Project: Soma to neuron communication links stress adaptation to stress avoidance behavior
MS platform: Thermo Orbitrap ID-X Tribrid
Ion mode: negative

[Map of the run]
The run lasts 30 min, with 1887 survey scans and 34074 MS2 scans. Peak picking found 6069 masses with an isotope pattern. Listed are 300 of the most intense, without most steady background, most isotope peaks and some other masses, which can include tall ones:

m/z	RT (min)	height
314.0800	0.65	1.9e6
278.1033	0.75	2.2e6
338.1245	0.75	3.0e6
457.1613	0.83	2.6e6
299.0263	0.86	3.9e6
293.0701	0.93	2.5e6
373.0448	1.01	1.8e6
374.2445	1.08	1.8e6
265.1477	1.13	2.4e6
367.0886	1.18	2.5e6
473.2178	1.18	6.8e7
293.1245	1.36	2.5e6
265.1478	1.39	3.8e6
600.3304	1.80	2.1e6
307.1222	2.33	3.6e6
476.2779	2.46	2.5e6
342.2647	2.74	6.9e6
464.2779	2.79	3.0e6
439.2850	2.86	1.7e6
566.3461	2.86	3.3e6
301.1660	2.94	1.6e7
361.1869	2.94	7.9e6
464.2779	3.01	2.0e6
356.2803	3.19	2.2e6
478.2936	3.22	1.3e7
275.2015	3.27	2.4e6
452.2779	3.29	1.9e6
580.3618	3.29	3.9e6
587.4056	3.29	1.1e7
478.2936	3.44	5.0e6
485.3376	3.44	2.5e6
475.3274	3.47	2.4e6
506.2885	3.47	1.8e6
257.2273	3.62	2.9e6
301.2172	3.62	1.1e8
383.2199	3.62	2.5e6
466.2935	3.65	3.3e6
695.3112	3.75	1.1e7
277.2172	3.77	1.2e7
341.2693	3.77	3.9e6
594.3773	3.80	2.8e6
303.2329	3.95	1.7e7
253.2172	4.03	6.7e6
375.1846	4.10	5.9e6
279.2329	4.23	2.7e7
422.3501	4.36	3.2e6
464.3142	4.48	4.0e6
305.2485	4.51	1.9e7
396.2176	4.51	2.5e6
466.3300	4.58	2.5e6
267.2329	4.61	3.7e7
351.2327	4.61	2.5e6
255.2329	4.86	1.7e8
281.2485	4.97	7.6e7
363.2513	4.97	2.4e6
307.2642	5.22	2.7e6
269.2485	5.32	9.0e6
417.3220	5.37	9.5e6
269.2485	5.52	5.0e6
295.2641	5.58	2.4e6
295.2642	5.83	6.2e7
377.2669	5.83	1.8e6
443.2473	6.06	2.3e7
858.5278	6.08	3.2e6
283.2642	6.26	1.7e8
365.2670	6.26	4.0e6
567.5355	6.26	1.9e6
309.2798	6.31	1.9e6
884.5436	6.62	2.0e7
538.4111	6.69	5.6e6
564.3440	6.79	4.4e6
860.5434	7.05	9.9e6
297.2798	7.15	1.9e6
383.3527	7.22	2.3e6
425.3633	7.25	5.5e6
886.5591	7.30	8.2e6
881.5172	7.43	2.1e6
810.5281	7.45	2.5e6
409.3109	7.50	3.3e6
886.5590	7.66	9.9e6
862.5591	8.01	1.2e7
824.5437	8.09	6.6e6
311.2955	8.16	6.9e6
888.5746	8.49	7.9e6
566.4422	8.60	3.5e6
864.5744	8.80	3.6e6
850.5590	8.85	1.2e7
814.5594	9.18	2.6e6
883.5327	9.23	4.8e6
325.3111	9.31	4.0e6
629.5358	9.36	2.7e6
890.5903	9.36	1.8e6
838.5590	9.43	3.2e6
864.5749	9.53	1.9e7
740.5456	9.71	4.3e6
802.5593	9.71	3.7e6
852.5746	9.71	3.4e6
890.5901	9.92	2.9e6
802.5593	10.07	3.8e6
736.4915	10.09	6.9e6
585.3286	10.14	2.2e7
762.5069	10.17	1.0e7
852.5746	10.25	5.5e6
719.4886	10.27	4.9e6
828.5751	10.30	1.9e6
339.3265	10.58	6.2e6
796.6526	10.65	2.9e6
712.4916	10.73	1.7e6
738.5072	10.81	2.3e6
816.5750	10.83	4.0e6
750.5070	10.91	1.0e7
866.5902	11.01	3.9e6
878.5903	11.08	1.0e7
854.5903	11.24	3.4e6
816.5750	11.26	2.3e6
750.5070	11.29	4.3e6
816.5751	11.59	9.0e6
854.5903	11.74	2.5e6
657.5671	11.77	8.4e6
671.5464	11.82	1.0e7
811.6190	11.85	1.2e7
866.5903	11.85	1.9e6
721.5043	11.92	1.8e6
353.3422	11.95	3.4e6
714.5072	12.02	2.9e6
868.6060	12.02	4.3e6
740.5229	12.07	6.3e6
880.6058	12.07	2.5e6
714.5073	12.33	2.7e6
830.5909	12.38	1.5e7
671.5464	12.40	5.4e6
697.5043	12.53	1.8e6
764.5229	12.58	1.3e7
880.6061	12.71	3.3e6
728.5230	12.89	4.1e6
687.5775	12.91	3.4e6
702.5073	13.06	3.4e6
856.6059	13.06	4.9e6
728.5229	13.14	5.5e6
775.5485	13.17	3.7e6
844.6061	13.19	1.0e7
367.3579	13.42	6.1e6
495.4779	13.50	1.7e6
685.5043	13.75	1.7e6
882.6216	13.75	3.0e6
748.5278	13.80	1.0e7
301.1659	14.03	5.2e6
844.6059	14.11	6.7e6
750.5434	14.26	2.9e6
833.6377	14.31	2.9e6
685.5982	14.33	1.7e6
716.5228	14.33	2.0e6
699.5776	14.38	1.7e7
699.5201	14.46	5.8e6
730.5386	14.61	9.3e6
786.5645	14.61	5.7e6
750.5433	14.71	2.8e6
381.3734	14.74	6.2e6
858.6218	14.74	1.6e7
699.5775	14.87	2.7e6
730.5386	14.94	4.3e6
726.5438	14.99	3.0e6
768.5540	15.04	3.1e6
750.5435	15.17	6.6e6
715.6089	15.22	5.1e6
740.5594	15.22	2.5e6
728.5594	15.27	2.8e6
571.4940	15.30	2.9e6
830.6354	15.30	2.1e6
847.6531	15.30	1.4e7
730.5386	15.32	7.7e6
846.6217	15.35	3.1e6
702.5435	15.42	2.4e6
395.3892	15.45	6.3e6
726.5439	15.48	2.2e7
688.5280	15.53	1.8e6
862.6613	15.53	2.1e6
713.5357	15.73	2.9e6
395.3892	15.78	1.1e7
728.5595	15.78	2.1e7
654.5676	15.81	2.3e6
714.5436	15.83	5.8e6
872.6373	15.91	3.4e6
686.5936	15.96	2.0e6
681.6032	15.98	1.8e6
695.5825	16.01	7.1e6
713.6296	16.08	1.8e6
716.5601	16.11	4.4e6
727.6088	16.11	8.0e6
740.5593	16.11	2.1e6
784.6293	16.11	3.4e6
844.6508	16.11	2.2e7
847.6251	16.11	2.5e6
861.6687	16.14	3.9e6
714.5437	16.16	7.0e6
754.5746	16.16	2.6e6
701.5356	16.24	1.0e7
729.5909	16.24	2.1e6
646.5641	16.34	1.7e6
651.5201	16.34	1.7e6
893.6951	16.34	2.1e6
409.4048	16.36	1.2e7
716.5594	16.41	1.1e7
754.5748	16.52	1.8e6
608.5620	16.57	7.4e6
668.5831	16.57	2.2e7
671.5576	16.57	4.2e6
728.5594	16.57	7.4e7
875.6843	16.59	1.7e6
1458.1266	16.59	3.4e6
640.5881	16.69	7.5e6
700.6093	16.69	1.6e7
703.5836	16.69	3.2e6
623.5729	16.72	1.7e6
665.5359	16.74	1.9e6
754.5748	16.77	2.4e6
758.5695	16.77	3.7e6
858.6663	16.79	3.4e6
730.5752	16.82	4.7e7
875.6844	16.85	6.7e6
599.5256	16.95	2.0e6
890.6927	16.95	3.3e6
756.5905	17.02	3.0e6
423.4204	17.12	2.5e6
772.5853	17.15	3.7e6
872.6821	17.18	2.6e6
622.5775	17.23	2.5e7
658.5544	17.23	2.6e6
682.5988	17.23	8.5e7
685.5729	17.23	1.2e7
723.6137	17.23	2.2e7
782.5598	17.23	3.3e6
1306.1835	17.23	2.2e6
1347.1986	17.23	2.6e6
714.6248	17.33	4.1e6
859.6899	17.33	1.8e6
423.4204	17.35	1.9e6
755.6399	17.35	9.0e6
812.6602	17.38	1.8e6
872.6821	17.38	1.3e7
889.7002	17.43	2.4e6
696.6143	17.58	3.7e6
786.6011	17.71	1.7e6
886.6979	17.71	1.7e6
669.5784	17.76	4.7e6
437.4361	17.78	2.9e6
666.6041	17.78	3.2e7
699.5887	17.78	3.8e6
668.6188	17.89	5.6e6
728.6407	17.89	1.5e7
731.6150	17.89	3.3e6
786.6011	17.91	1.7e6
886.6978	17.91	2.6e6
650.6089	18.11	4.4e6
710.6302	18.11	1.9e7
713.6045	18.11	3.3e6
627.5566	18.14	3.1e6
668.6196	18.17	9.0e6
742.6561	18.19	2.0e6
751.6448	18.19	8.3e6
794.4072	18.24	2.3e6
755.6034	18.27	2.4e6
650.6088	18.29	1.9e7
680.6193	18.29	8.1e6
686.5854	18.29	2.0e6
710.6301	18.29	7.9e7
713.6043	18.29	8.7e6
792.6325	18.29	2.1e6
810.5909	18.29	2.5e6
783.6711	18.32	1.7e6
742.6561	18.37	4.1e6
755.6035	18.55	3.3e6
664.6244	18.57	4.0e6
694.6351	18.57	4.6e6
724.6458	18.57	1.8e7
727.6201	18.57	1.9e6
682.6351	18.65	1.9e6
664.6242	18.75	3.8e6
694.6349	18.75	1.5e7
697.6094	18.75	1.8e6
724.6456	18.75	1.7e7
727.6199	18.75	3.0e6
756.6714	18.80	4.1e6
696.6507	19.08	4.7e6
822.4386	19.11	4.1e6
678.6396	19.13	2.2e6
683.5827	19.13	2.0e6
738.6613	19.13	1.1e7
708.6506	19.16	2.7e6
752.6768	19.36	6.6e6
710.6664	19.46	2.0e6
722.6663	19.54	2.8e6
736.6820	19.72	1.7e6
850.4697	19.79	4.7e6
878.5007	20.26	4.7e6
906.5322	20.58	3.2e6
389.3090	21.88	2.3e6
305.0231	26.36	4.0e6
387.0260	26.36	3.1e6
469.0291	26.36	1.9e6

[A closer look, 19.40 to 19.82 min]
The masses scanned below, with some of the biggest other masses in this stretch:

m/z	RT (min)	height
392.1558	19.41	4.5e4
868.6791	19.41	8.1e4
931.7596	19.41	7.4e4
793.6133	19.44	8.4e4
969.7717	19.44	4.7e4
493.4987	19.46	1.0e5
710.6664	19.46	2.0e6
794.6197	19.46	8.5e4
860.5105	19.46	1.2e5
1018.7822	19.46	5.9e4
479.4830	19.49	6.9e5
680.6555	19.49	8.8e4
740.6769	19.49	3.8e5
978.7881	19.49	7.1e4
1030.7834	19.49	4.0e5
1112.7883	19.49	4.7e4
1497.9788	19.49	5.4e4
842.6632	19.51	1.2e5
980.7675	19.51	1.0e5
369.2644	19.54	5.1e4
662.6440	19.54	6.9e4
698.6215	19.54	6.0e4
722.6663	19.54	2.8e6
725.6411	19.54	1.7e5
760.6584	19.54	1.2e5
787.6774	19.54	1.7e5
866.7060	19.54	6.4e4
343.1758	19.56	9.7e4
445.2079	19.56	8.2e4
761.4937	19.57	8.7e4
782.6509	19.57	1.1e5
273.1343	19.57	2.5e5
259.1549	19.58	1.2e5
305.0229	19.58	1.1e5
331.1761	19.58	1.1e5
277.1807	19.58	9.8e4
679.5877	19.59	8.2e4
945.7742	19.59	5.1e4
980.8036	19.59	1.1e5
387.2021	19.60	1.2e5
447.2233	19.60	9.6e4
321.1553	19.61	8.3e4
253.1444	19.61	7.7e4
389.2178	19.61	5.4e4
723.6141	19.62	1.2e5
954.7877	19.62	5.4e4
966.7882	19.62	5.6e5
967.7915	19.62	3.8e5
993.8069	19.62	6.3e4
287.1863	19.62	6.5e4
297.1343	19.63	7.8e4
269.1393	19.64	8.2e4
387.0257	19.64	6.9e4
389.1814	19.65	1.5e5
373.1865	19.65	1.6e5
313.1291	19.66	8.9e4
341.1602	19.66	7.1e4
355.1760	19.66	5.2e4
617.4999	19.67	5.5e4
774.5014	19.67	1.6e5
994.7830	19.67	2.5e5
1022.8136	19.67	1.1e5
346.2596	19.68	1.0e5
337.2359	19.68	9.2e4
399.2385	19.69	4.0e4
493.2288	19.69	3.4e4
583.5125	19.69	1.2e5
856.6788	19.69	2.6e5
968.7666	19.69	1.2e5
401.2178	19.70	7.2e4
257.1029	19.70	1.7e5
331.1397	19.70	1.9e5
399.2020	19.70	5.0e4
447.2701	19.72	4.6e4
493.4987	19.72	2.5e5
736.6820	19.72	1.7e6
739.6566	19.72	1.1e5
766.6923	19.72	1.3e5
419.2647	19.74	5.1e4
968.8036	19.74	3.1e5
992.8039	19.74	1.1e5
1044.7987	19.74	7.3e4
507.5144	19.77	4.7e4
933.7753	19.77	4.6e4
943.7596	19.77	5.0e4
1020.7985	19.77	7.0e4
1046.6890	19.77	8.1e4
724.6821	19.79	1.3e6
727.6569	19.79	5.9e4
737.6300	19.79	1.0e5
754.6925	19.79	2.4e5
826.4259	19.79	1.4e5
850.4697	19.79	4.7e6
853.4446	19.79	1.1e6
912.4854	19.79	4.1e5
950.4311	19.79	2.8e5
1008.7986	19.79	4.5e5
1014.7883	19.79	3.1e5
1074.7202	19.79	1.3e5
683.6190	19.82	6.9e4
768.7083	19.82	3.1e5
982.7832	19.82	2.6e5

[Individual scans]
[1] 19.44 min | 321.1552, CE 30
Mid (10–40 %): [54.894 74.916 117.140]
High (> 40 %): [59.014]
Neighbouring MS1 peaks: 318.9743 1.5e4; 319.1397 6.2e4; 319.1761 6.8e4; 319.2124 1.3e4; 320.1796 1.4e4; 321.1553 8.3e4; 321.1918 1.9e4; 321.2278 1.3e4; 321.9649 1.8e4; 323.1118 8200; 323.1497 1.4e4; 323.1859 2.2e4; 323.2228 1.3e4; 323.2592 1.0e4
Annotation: Tentative composition C14H25O8-. Much of the strong signal is not assigned to this ion.

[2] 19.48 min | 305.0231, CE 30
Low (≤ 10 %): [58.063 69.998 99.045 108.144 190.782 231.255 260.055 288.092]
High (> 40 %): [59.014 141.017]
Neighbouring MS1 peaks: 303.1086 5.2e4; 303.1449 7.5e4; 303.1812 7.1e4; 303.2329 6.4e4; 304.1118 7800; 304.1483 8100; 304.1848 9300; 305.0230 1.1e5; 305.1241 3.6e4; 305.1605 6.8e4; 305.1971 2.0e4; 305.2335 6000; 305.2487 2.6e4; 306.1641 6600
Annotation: Likely salt cluster ion: C8H12O8Na3-. This scan alone may not settle the call. Confidence 0.95. The spectrum may be mixed.

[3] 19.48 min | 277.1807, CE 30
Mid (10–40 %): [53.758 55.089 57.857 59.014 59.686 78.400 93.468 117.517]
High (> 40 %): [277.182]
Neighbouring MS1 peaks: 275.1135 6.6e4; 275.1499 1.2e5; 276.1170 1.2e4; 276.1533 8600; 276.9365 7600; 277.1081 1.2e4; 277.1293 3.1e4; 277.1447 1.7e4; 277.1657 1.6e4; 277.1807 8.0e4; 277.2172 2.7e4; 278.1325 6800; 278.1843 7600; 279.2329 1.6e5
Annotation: Ion formula C17H25O3-; adduct and structure open. This scan alone may not settle the call. The spectrum may be mixed.

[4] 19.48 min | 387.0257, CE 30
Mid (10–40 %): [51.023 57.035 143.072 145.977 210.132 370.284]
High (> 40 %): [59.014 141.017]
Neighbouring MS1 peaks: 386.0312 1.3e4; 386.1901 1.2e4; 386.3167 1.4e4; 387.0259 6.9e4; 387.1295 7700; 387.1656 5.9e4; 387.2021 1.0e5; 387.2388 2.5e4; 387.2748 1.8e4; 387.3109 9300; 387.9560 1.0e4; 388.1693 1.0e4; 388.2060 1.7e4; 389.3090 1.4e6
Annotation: Likely salt cluster ion: C10H15O10Na4-. Confidence 0.80. The spectrum may be mixed.

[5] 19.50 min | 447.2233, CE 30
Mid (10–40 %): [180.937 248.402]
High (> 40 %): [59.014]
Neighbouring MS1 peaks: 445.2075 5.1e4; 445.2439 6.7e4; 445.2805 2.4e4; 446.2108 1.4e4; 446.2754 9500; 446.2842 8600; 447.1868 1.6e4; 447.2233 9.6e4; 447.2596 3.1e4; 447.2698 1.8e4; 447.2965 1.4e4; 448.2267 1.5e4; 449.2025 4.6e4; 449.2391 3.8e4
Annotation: Tentative composition C21H35O10-. This scan alone may not settle the call. Confidence 0.88.
Fragment ions: 59.014: C2H3O2-

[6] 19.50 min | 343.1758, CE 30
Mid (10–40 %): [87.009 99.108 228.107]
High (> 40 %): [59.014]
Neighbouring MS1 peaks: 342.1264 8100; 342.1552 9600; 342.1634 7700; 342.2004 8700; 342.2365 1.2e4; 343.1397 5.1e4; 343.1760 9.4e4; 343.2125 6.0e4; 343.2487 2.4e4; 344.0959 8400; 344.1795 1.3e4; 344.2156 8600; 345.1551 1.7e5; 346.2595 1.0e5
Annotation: Ion formula C17H27O7-; adduct and structure open. Confidence 0.95.
Fragment ions: 59.014: C2H3O2-; 87.009: C3H3O3-

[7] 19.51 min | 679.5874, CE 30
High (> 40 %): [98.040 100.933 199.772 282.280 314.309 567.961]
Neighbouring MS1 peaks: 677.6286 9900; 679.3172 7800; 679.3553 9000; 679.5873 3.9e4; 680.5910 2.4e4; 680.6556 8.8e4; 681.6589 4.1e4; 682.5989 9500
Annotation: Tentative composition C42H79O6-. This scan alone may not settle the call. Much of the strong signal is not assigned to this ion.

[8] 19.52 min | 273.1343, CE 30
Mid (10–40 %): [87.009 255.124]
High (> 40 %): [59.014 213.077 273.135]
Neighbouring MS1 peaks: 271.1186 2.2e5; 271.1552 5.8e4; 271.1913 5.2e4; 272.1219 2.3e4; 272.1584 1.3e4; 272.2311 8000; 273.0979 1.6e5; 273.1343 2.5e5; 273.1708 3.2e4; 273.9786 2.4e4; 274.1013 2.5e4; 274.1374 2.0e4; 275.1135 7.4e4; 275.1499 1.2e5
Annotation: Ion formula C13H21O6-; adduct and structure open. Confidence 0.99.
Fragment ions: 59.014: C2H3O2-; 87.009: C3H3O3-; 213.077: C10H13O5- (loss of C3H8O); 255.124: C13H19O5- (loss of H2O); 273.135: C13H21O6- (precursor)

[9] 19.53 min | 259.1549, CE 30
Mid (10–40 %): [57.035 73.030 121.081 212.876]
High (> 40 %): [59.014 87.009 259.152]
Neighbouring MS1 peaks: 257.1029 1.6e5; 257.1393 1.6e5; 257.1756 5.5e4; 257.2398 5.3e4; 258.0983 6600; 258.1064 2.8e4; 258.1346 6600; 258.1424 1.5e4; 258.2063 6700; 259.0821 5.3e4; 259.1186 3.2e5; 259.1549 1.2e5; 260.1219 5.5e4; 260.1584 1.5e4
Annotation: Ion formula C13H23O5-; adduct and structure open. Confidence 1.00.
Fragment ions: 57.035: C3H5O-; 59.014: C2H3O2-; 73.030: C3H5O2-; 87.009: C3H3O3-; 259.152: C13H23O5- (precursor)

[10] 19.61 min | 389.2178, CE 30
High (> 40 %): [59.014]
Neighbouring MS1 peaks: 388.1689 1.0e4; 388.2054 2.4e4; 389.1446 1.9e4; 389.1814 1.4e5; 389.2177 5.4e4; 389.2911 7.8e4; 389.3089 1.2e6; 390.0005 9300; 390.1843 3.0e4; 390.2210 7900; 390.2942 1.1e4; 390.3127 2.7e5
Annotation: Ion formula C19H33O8-; adduct and structure open. Confidence 0.95. The spectrum may be mixed.
Fragment ions: 59.014: C2H3O2-

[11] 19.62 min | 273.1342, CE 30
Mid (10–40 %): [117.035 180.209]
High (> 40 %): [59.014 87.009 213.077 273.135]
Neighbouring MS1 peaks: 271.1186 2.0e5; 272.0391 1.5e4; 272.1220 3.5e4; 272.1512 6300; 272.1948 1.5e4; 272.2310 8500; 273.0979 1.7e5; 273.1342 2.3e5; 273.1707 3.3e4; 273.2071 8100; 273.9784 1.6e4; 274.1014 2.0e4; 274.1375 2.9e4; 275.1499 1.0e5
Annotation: Tentative composition C13H21O6-. Confidence 0.89.
Fragment ions: 59.014: C2H3O2-; 87.009: C3H3O3-; 117.035: C8H5O-; 213.077: C10H13O5- (loss of C3H8O); 273.135: C13H21O6- (precursor)

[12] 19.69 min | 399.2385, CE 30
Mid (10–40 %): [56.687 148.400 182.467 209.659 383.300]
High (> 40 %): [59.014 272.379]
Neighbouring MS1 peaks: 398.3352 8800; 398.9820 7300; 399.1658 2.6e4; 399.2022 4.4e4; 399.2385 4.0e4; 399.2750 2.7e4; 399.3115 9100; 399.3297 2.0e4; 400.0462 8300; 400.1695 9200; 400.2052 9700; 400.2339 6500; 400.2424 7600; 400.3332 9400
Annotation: Tentative composition C21H35O7-. Much of the strong signal is not assigned to this ion. The spectrum may be mixed.

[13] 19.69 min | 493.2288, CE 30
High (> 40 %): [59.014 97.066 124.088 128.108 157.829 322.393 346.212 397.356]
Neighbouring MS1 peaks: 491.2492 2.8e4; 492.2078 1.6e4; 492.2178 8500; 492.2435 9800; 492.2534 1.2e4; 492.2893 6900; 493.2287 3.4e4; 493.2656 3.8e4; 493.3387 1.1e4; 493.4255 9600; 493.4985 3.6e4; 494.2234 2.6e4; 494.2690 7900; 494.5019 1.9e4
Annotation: Tentative composition C22H37O12-. Another ion of the same compound would help confirm this. The spectrum may be mixed.

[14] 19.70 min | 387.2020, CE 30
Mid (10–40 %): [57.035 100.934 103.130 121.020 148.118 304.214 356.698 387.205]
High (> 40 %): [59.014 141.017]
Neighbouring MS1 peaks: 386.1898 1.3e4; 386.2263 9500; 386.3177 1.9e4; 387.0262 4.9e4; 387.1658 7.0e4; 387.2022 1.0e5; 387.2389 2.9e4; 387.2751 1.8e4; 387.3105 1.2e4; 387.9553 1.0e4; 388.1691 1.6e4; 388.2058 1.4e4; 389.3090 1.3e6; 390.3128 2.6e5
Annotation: Tentative composition C19H31O8-. This scan alone may not settle the call. Much of the strong signal is not assigned to this ion. The spectrum may be mixed.

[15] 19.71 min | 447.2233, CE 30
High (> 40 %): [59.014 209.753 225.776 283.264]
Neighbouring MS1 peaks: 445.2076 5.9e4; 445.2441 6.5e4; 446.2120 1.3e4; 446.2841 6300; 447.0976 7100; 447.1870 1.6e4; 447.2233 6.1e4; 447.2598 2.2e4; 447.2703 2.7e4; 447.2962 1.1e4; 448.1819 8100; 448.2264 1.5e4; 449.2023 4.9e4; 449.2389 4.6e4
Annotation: Tentative composition C21H35O10-. This scan alone may not settle the call. Confidence 0.89. The spectrum may be mixed.
Fragment ions: 59.014: C2H3O2-

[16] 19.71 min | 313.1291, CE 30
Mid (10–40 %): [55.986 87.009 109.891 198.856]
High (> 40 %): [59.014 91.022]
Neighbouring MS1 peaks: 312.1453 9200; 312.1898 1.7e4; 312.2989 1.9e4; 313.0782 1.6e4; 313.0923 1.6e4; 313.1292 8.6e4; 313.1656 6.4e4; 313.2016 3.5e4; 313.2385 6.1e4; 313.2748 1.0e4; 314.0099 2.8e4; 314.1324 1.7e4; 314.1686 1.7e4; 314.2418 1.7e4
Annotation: Tentative composition C15H21O7-. Another ion of the same compound would help confirm this. The spectrum may be mixed.

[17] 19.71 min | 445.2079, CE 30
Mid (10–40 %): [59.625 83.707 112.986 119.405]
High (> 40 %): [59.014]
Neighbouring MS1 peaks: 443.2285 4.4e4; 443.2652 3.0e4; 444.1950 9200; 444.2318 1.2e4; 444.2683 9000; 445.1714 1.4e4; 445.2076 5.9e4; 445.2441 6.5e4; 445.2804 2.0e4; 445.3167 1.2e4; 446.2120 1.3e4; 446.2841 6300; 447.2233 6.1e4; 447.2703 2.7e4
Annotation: Tentative composition C21H33O10-. This scan alone may not settle the call. Much of the strong signal is not assigned to this ion. The spectrum may be mixed.

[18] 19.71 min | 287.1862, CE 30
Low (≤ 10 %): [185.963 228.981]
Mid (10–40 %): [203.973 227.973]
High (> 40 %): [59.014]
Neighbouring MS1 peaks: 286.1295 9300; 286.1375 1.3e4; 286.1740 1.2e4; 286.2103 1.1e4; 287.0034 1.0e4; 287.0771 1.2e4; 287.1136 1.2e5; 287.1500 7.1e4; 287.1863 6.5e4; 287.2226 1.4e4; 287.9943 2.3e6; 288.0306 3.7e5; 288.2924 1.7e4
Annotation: Tentative composition C15H27O5-. Another ion of the same compound would help confirm this. Confidence 0.66. The spectrum may be mixed.
Fragment ions: 59.014: C2H3O2-

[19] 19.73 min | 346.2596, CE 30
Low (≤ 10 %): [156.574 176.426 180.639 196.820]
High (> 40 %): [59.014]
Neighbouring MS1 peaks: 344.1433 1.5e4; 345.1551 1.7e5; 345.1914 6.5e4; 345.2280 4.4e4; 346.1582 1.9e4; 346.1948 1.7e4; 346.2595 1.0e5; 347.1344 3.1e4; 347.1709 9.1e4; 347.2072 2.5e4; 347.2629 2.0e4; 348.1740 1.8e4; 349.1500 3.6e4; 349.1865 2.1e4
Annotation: Ion formula C18H36NO5-; adduct and structure open. This scan alone may not settle the call. Confidence 0.94.
Fragment ions: 59.014: C2H3O2-

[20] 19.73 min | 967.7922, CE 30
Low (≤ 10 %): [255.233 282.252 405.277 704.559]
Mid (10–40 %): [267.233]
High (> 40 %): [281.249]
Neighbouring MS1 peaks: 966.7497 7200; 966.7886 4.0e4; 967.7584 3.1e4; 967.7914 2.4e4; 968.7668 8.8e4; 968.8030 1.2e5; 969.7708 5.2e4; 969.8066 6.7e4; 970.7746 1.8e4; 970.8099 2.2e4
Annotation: Tentatively CCCCCCC=CCCCCCCCCCC(=O)OC(COC=CCCCCCCCCCCCCCCCCCCCCCC)COP(=O)(O)OCCNC(=O)CCCCCCCCC or a related isomer (C57H110NO8P, [M-H]-). What was isolated is the M+1 isotope of that ion. Confidence 0.52. The spectrum may be mixed.

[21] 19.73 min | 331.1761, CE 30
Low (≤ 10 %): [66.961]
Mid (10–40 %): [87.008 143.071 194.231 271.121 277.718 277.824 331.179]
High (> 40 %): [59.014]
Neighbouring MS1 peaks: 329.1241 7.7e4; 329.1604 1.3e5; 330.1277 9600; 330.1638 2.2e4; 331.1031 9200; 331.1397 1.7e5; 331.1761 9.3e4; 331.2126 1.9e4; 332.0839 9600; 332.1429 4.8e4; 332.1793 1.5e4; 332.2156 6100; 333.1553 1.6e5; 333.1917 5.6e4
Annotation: Ion formula C16H27O7-; adduct and structure open. This scan alone may not settle the call. Confidence 0.94. The spectrum may be mixed.
Fragment ions: 59.014: C2H3O2-; 87.008: C3H3O3-; 143.071: C7H11O3-; 331.179: C16H27O7- (precursor)

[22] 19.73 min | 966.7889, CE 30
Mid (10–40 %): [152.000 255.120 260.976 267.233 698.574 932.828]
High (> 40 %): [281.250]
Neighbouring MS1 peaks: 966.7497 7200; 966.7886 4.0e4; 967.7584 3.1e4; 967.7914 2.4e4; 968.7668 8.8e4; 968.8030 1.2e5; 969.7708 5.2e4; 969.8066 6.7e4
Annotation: Tentative composition C57H109NO8P-.

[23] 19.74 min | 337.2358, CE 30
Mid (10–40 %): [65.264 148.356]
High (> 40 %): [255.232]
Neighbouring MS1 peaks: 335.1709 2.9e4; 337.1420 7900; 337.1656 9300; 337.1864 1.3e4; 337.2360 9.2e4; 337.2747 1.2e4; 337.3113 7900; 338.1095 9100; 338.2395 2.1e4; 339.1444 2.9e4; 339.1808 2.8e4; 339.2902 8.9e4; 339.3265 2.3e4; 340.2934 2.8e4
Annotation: Tentative composition C18H34NaO4-. Another ion of the same compound would help confirm this. Confidence 0.71.
Fragment ions: 255.232: C16H31O2- (loss of C2H3NaO2)

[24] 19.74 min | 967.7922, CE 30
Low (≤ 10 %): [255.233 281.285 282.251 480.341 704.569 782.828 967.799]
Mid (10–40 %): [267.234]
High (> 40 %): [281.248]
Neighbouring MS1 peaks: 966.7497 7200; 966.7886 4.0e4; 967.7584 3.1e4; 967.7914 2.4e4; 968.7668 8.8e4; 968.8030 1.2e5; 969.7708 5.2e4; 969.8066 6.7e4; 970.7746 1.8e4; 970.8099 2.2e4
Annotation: Tentatively CCCCCCC=CCCCCCCCCCC(=O)OC(COC=CCCCCCCCCCCCCCCCCCCCCCC)COP(=O)(O)OCCNC(=O)CCCCCCCCC or a related isomer (C57H110NO8P, [M-H]-). Confidence 0.52. Likely class: Glycerophospholipids. What was isolated is the M+1 isotope of that ion. The spectrum may be mixed.

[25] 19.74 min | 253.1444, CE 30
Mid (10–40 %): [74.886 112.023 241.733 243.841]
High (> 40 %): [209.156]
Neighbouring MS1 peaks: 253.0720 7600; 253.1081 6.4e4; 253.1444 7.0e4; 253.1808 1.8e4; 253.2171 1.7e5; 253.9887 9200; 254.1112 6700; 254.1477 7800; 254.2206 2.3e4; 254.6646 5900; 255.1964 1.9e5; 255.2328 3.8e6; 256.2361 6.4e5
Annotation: Ion C14H21O4-, likely [M-H]- of C14H22O4; structure open. The spectrum may be mixed.

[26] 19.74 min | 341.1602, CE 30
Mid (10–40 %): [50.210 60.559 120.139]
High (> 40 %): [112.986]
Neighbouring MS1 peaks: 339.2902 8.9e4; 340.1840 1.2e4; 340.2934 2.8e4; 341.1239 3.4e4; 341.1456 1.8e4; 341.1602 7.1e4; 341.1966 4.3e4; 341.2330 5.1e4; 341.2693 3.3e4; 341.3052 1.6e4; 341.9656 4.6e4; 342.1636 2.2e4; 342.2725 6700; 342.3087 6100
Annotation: Tentative composition C17H25O7-. This scan alone may not settle the call. Much of the strong signal is not assigned to this ion. The spectrum may be mixed.

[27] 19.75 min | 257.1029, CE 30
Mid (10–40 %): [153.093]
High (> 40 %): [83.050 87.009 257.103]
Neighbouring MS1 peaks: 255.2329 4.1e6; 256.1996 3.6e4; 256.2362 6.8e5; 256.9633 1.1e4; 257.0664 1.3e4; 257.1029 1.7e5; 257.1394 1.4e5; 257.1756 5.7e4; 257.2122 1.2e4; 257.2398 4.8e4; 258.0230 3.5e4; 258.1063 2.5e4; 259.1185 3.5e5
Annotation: Ion C12H17O6-, likely [M-H]- of C12H18O6; structure open. Confidence 0.77. The spectrum may be mixed.
Fragment ions: 83.050: C5H7O-; 87.009: C3H3O3-; 153.093: C9H13O2-; 257.103: C12H17O6- (precursor)

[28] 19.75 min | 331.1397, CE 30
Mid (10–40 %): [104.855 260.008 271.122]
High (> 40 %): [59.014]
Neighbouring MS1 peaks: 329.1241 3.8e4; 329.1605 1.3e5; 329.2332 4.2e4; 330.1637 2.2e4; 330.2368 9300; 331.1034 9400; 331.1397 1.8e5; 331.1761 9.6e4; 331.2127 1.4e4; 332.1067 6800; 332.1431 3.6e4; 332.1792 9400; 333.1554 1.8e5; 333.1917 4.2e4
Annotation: Tentative composition C15H23O8-. Confidence 0.89.
Fragment ions: 59.014: C2H3O2-

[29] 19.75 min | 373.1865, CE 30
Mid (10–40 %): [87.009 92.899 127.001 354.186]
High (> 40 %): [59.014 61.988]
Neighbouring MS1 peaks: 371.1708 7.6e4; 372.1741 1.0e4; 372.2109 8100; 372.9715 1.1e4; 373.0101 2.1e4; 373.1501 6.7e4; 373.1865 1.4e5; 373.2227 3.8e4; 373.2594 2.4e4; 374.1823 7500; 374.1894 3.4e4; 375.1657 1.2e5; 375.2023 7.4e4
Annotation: Tentative composition C18H29O8-. This scan alone may not settle the call. Much of the strong signal is not assigned to this ion. The spectrum may be mixed.

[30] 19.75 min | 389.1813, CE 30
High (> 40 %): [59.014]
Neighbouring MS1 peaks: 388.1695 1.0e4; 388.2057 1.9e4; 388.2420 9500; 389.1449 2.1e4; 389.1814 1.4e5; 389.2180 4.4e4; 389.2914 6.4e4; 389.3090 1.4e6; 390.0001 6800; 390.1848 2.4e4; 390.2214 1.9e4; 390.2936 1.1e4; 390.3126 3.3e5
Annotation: Tentative composition C18H29O9-. Confidence 0.74. The spectrum may be mixed.
Fragment ions: 59.014: C2H3O2-

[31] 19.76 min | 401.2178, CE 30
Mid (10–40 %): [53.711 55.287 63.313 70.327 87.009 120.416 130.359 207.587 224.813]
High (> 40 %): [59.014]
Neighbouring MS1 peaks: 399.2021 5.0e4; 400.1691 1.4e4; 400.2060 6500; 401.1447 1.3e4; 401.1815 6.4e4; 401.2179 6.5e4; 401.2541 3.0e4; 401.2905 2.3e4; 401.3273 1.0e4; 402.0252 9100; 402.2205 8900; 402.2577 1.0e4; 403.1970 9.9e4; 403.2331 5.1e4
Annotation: Tentative composition C20H33O8-. Much of the strong signal is not assigned to this ion. The spectrum may be mixed.

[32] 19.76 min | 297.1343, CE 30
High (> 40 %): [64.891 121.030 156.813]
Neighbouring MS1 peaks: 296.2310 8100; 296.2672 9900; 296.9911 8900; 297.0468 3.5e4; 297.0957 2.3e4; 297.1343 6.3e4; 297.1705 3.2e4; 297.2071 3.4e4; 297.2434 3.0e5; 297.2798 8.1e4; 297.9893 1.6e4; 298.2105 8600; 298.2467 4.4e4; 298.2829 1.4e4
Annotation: Tentative composition C15H21O6-. The spectrum may be mixed.

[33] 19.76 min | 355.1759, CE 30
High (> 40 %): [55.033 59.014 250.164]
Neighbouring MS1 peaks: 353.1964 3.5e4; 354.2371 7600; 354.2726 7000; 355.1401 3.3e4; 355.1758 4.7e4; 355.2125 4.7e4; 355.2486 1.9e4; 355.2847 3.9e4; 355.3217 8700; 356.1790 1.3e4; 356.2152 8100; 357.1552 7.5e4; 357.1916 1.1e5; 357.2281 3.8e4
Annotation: Tentative composition C18H27O7-. This scan alone may not settle the call. The spectrum may be mixed.

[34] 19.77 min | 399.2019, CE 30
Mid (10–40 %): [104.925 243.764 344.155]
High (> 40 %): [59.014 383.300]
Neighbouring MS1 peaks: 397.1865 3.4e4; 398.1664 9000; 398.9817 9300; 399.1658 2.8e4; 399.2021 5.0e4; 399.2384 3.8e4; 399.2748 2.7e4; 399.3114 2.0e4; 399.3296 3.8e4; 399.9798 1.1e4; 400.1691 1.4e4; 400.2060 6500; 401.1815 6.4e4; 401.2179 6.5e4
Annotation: Tentative composition C20H31O8-. This scan alone may not settle the call. Much of the strong signal is not assigned to this ion. The spectrum may be mixed.

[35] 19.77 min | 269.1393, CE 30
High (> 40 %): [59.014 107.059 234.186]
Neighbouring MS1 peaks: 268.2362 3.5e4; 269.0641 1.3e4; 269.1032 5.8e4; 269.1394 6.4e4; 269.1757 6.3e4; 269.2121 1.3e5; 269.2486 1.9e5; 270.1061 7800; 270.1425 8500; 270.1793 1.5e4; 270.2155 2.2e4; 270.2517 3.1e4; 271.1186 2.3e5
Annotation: Tentative composition C14H21O5-. The spectrum may be mixed.

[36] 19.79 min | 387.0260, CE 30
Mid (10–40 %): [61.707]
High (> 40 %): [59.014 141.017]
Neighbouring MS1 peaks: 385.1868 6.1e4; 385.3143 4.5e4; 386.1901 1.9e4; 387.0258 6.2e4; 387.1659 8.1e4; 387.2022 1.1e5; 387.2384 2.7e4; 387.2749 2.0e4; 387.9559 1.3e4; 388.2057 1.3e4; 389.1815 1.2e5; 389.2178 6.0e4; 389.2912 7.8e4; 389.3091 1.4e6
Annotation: Likely salt cluster ion: C10H15O10Na4-. Confidence 0.95. The spectrum may be mixed.

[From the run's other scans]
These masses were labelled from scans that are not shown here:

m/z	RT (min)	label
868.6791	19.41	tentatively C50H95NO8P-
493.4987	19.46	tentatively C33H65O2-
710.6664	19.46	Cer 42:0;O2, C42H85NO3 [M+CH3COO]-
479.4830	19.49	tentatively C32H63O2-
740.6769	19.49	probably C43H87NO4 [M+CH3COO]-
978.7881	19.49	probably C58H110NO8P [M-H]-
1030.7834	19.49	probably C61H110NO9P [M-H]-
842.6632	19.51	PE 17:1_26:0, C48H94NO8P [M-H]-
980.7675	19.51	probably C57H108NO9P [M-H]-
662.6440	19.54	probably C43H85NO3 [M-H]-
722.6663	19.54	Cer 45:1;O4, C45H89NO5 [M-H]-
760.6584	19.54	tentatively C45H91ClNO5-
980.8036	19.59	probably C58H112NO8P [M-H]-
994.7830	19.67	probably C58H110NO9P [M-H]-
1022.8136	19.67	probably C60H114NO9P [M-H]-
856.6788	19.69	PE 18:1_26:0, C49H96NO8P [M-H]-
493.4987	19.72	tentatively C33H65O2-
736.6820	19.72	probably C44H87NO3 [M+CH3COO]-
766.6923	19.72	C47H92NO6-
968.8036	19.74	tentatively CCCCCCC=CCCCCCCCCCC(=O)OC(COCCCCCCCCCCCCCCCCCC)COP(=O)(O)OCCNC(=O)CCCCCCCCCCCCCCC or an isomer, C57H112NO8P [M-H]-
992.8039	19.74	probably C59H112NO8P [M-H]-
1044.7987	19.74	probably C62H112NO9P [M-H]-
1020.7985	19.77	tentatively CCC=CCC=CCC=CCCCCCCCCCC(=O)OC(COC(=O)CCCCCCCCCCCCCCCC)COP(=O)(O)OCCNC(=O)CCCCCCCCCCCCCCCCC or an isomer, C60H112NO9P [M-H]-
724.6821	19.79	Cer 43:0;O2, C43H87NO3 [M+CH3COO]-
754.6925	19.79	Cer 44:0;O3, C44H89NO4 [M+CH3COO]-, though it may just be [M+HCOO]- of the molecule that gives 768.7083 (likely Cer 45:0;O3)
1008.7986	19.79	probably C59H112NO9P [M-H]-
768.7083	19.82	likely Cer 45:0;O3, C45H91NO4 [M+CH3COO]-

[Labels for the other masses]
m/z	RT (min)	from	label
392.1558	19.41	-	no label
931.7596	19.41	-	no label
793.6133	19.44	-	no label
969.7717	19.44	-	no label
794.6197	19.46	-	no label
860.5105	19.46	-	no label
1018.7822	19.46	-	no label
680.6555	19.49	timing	probably [M-H]- of the molecule that gives 740.6769 (C43H87NO4)
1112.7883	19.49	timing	probably [M-H+CH3COONa]- of the molecule that gives 1030.7834 (C61H110NO9P)
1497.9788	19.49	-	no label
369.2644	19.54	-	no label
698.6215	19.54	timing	probably [M+Cl]- of the molecule that gives 662.6440 (C43H85NO3)
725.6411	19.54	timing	probably [M+NO3]- of the molecule that gives 662.6440 (C43H85NO3)
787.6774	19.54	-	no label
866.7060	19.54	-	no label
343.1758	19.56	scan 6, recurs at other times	C17H27O7- (perhaps background, or a peak's tail)
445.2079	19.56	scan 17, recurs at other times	tentatively C21H33O10- (the spectrum may be mixed) (perhaps background, or a peak's tail)
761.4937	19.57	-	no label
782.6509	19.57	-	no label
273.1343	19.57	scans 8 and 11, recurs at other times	C13H21O6- (perhaps background, or a peak's tail)
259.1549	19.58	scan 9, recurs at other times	C13H23O5- (perhaps background, or a peak's tail)
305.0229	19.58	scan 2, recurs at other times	probably a salt cluster ion (perhaps background, or a peak's tail)
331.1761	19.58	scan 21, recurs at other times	probably C16H27O7- (the spectrum may be mixed) (perhaps background, or a peak's tail)
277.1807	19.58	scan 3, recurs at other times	probably C17H25O3- (the spectrum may be mixed) (perhaps background, or a peak's tail)
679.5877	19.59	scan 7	tentatively C42H79O6- (the spectrum may be mixed)
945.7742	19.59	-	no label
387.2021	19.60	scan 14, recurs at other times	tentatively C19H31O8- (the spectrum may be mixed) (perhaps background, or a peak's tail)
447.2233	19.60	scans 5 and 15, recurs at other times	tentatively C21H35O10- (perhaps background, or a peak's tail)
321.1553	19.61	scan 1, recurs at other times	tentatively C14H25O8- (the spectrum may be mixed) (perhaps background, or a peak's tail)
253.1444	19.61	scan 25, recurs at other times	probably C14H22O4 [M-H]- (the spectrum may be mixed) (perhaps background, or a peak's tail)
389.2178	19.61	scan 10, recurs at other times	C19H33O8- (the spectrum may be mixed) (perhaps background, or a peak's tail)
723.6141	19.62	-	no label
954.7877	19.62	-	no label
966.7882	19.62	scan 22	tentatively C57H109NO8P-
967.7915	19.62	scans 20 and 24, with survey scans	probably an isotope peak of 966.7882
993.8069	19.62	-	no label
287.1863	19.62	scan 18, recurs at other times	tentatively C15H27O5- (the spectrum may be mixed) (perhaps background, or a peak's tail)
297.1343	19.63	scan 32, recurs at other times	tentatively C15H21O6- (the spectrum may be mixed) (perhaps background, or a peak's tail)
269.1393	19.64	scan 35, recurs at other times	tentatively C14H21O5- (the spectrum may be mixed) (perhaps background, or a peak's tail)
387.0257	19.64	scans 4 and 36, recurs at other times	probably a salt cluster ion (perhaps background, or a peak's tail)
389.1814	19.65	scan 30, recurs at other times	tentatively C18H29O9- (the spectrum may be mixed) (perhaps background, or a peak's tail)
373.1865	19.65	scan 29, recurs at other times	tentatively C18H29O8- (the spectrum may be mixed) (perhaps background, or a peak's tail)
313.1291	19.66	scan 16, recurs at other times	tentatively C15H21O7- (the spectrum may be mixed) (perhaps background, or a peak's tail)
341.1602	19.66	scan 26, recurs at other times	tentatively C17H25O7- (the spectrum may be mixed) (perhaps background, or a peak's tail)
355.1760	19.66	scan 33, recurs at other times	tentatively C18H27O7- (the spectrum may be mixed) (perhaps background, or a peak's tail)
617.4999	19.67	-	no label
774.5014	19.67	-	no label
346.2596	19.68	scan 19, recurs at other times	probably C18H36NO5- (perhaps background, or a peak's tail)
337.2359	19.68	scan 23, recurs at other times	tentatively C18H34NaO4- (perhaps background, or a peak's tail)
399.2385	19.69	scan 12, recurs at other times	tentatively C21H35O7- (the spectrum may be mixed) (perhaps background, or a peak's tail)
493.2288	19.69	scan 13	tentatively C22H37O12- (the spectrum may be mixed)
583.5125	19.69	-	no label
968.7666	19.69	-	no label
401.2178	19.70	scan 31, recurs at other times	tentatively C20H33O8- (the spectrum may be mixed) (perhaps background, or a peak's tail)
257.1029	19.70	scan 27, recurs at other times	probably C12H18O6 [M-H]- (the spectrum may be mixed) (perhaps background, or a peak's tail)
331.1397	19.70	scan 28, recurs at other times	tentatively C15H23O8- (perhaps background, or a peak's tail)
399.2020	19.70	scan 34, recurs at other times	tentatively C20H31O8- (the spectrum may be mixed) (perhaps background, or a peak's tail)
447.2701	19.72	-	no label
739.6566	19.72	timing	probably [M+NO3]- of the molecule that gives 736.6820 (C44H87NO3)
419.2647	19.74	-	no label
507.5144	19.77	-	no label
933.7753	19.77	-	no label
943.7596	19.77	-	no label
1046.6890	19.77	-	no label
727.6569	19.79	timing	probably [M+NO3]- of the molecule that gives 724.6821 (Cer 43:0;O2)
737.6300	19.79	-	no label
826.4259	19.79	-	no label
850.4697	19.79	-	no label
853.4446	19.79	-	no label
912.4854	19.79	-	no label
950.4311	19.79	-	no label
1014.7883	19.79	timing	probably [M+Na-2H]- of the molecule that gives 992.8039 (C59H112NO8P)
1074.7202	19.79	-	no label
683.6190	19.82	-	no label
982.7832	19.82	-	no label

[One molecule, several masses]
- At 19.49 min, 2 masses probably come from one molecule, C61H110NO9P: 1030.7834 [M-H]- and 1112.7883 [M-H+CH3COONa]-.
- At 19.49 min, 2 masses probably come from one molecule, C43H87NO4: 740.6769 [M+CH3COO]- and 680.6555 [M-H]-.
- At 19.54 min, 3 masses probably come from one molecule, C43H85NO3: 662.6440 [M-H]-, 698.6215 [M+Cl]- and 725.6411 [M+NO3]-.
- At 19.72 min, 2 masses probably come from one molecule, C44H87NO3: 736.6820 [M+CH3COO]- and 739.6566 [M+NO3]-.
- At 19.74 min, 2 masses probably come from one molecule, C59H112NO8P: 992.8039 [M-H]- and 1014.7883 [M+Na-2H]-.
- At 19.79 min, 2 masses probably come from one molecule, Cer 43:0;O2 (C43H87NO3): 724.6821 [M+CH3COO]- and 727.6569 [M+NO3]-.